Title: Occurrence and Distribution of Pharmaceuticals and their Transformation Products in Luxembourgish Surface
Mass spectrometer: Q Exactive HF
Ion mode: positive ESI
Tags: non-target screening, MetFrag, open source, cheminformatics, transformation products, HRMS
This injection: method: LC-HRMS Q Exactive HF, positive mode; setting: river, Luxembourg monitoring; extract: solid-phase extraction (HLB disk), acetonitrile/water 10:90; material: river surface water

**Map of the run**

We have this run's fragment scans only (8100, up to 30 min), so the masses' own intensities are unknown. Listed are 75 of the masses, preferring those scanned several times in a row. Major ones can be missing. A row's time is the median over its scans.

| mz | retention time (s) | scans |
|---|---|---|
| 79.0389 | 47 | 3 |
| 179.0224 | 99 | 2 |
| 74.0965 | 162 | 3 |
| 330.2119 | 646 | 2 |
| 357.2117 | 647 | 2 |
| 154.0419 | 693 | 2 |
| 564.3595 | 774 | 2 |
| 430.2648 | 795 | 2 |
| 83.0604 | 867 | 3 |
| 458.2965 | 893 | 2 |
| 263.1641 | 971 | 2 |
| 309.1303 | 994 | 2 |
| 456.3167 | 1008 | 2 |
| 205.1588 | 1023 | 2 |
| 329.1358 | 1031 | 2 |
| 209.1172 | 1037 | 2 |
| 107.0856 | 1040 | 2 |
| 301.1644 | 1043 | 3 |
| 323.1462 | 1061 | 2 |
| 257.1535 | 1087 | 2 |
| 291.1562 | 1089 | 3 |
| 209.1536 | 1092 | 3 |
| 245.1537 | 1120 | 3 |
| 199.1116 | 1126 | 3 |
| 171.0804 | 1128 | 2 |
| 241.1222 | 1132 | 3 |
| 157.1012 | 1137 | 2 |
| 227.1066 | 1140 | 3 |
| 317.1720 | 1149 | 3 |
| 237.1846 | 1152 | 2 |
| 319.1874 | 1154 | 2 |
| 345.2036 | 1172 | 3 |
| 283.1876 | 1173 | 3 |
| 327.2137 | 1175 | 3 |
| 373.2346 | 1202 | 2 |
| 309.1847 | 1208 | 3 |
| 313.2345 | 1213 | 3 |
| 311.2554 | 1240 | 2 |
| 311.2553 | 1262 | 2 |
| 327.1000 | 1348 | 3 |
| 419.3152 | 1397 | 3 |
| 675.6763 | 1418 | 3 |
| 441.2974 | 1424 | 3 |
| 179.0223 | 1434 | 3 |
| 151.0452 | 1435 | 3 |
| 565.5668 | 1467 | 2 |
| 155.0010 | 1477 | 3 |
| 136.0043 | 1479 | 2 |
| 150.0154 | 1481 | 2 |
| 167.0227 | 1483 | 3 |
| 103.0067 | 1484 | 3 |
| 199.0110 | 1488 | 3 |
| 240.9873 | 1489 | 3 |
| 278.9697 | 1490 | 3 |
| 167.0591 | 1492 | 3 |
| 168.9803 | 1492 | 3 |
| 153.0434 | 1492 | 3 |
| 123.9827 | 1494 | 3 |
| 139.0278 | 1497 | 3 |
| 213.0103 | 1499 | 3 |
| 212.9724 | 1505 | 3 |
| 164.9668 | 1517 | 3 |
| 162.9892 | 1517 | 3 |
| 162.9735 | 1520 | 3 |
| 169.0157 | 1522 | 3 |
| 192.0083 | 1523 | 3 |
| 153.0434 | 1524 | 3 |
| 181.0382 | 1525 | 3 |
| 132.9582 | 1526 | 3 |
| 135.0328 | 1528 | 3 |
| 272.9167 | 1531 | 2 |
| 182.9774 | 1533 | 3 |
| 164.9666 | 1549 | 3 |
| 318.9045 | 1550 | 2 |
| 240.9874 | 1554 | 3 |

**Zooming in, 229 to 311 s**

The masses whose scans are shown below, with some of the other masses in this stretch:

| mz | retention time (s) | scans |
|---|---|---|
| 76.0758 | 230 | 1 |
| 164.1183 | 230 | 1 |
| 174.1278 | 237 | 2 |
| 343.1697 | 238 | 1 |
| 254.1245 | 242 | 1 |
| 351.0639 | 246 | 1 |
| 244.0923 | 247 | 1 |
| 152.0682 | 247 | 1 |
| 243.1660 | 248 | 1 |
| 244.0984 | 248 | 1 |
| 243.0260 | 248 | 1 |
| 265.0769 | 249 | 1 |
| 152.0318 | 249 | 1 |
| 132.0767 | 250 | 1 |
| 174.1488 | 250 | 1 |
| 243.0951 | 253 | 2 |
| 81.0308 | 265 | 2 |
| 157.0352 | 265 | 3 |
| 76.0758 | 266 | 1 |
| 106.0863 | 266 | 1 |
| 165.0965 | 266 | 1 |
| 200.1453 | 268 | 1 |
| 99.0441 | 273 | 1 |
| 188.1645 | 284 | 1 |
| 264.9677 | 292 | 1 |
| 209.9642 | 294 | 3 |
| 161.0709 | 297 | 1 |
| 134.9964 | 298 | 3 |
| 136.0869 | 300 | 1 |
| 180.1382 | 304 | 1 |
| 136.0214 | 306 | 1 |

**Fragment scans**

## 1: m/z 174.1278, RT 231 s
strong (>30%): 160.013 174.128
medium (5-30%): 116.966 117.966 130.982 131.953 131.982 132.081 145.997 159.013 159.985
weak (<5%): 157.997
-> Best ion formula, uncertain: C12H16N+. This ion alone may not settle the call. Some main peaks are unassigned, so the spectrum may be mixed.

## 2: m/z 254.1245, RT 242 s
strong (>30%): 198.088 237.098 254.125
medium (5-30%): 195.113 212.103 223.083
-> Ion C10H16N5O3+, likely [M+H]+ of C10H15N5O3; structure open. Confidence 0.88.
Peak formulas, by exact mass:
m/z 198.088 C8H12N3O3+ (C2H4N2 lost)
m/z 212.103 C9H14N3O3+ (CH2N2 lost)
m/z 223.083 C9H11N4O3+ (CH5N lost)
m/z 237.098 C10H13N4O3+ (NH3 lost)
m/z 254.125 precursor

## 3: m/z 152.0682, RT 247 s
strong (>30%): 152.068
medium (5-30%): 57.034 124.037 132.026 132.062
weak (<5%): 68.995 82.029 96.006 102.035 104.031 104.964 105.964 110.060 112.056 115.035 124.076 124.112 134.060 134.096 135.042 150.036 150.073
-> Ion formula C6H11NNaO2+; adduct and structure open. This ion alone may not settle the call. Confidence 0.92.
Peak formulas, by exact mass:
m/z 57.034 C3H5O+ (C3H6NNaO lost)
m/z 68.995 CH2NaO2+ (C5H9N lost)
m/z 82.029 C4H4NO+
m/z 110.060 C6H8NO+
m/z 124.037 C4H7NNaO2+ (C2H4 lost)
m/z 152.068 precursor

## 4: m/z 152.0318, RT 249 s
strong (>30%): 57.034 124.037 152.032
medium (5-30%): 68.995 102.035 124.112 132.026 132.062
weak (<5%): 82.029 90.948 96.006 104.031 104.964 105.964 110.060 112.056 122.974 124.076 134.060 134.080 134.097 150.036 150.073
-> Best ion formula, uncertain: C5H7NNaO3+. This ion alone may not settle the call. Confidence 0.90.
Peak formulas, by exact mass:
m/z 57.034 C3H5O+ (C2H2NNaO2 lost)
m/z 68.995 CH2NaO2+ (C4H5NO lost)
m/z 82.029 C4H4NO+ (CH3NaO2 lost)
m/z 124.037 C4H7NNaO2+ (CO lost)
m/z 152.032 precursor

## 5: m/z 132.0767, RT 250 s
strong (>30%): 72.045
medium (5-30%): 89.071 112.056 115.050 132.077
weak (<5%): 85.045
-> Ion C4H10N3O2+, likely [M+H]+ of C4H9N3O2; structure open. Confidence 0.85.
Possible structures for C4H9N3O2 [M+H]+ (probability):
0.18 3-carbamoyl-1,1-dimethylurea, CN(C)C(=O)NC(N)=O
0.82 not listed
Peak formulas, by exact mass:
m/z 72.045 C3H6NO+ (CH4N2O lost)
m/z 89.071 C3H9N2O+ (HNCO lost)
m/z 115.050 C4H7N2O2+ (NH3 lost)
m/z 132.077 precursor

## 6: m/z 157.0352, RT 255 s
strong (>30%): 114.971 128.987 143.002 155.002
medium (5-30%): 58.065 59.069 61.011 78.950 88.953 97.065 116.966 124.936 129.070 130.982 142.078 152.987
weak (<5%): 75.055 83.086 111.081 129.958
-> Best ion formula, uncertain: C4H13O2S2+. This ion alone may not settle the call.

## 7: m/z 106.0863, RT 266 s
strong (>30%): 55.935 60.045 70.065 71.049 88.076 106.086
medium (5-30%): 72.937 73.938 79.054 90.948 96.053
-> Ion C4H12NO2+, likely [M+H]+ of C4H11NO2; structure open. Confidence 0.99.
Possible structures for C4H11NO2 [M+H]+ (probability):
0.10 2-aminobutane-1,4-diol, NC(CO)CCO
0.10 2-Amino-2-methyl-1,3-propanediol, CC(N)(CO)CO
0.05 3-aminobutane-1,2-diol, CC(N)C(O)CO
0.04 Threoninol, CC(O)C(N)CO
0.04 2-aminobutane-1,1-diol, CCC(N)C(O)O
0.67 not listed
Peak formulas, by exact mass:
m/z 60.045 C2H6NO+ (C2H6O lost)
m/z 70.065 C4H8N+ (2 H2O lost)
m/z 71.049 C4H7O+ (H2O + NH3 lost)
m/z 88.076 C4H10NO+ (H2O lost)
m/z 106.086 precursor

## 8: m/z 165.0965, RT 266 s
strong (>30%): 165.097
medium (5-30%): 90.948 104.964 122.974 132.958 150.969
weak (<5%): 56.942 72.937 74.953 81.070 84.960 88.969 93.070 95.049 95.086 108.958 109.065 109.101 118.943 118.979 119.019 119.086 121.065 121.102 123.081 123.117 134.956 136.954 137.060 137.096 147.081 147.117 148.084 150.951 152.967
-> Not annotated.

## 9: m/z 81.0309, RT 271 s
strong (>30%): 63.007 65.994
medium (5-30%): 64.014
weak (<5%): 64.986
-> Best ion formula, uncertain: C3H6NaO+. This ion alone may not settle the call.

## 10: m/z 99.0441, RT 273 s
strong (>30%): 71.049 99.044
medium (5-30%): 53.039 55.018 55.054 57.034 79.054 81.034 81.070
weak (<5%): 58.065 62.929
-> Ion formula C5H7O2+; adduct and structure open. Confidence 1.00.
Peak formulas, by exact mass:
m/z 53.039 C4H5+ (CH2O2 lost)
m/z 55.018 C3H3O+ (C2H4O lost)
m/z 55.054 C4H7+ (CO2 lost)
m/z 57.034 C3H5O+ (C2H2O lost)
m/z 71.049 C4H7O+ (CO lost)
m/z 81.034 C5H5O+ (H2O lost)
m/z 99.044 precursor

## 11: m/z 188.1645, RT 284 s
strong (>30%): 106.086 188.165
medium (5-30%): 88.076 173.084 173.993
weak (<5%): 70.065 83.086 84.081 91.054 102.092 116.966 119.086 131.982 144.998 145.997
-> Ion C10H22NO2+, likely [M+H]+ of C10H21NO2; structure open. Confidence 0.94. Class: Organonitrogen compounds.
Possible structures for C10H21NO2 [M+H]+ (probability):
0.38 Cyclohexyldiethanolamine, OCCN(CCO)C1CCCCC1
0.62 not listed
Peak formulas, by exact mass:
m/z 70.065 C4H8N+
m/z 83.086 C6H11+
m/z 84.081 C5H10N+
m/z 88.076 C4H10NO+
m/z 91.054 C7H7+
m/z 102.092 C5H12NO+ (C5H10O lost)
m/z 106.086 C4H12NO2+ (C6H10 lost)
m/z 188.165 precursor

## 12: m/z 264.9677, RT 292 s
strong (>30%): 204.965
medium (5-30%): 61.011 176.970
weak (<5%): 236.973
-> Reads as inorganic or metal-containing ion. Confidence 0.80.

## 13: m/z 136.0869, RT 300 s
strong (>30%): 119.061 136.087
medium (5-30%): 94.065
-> Ion formula C7H10N3+; adduct and structure open. Confidence 1.00.
Peak formulas, by exact mass:
m/z 94.065 C6H8N+ (CH2N2 lost)
m/z 119.061 C7H7N2+ (NH3 lost)
m/z 136.087 precursor

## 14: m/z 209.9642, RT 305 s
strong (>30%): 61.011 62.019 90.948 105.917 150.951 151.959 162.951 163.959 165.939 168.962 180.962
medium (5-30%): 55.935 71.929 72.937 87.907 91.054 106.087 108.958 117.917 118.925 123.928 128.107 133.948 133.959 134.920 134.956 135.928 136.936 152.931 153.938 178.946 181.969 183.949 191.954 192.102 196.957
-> Reads as inorganic or metal-containing ion. Confidence 0.80.

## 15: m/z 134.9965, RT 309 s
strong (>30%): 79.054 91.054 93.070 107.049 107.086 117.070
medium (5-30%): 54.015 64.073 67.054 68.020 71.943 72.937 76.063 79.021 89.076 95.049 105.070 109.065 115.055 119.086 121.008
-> Unknown.

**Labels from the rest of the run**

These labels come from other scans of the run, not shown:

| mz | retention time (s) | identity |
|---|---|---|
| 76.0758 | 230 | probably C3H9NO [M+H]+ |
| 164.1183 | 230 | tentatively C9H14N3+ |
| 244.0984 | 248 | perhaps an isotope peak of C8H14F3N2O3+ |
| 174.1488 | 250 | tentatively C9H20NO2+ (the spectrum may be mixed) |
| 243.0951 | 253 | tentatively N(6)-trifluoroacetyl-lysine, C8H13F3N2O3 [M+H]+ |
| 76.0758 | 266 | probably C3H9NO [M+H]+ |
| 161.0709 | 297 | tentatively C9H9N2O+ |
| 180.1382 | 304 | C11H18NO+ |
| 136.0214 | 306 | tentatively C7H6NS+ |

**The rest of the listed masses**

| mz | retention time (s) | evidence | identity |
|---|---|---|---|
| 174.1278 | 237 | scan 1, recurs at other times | tentatively C12H16N+ (the spectrum may be mixed) (perhaps background, or a peak's tail) |
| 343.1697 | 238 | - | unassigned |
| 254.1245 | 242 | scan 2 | probably C10H15N5O3 [M+H]+ |
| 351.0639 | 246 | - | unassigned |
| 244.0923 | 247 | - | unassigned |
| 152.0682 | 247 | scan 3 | probably C6H11NNaO2+ |
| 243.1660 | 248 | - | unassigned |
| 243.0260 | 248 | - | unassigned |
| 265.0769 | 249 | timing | probably [M+Na]+ of the molecule that gives 243.0951 (tentatively N(6)-trifluoroacetyl-lysine) |
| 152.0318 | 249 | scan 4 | tentatively C5H7NNaO3+ |
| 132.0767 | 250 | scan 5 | probably C4H9N3O2 [M+H]+ |
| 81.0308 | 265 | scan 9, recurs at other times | tentatively C3H6NaO+ (perhaps background, or a peak's tail) |
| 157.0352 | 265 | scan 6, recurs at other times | tentatively C4H13O2S2+ (perhaps background, or a peak's tail) |
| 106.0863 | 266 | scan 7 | probably C4H11NO2 [M+H]+ |
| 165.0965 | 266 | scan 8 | unassigned |
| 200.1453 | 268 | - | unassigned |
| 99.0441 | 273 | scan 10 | C5H7O2+ |
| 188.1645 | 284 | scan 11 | probably C10H21NO2 [M+H]+ |
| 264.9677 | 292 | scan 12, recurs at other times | probably an inorganic or metal-containing ion (perhaps background, or a peak's tail) |
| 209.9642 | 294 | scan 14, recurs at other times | probably an inorganic or metal-containing ion (perhaps background, or a peak's tail) |
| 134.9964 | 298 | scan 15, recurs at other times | unassigned (perhaps background, or a peak's tail) |
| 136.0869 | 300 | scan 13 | C7H10N3+ |

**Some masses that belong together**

- At 253 s, 2 masses probably come from one molecule, tentatively N(6)-trifluoroacetyl-lysine (C8H13F3N2O3): 243.0951 [M+H]+ and 265.0769 [M+Na]+.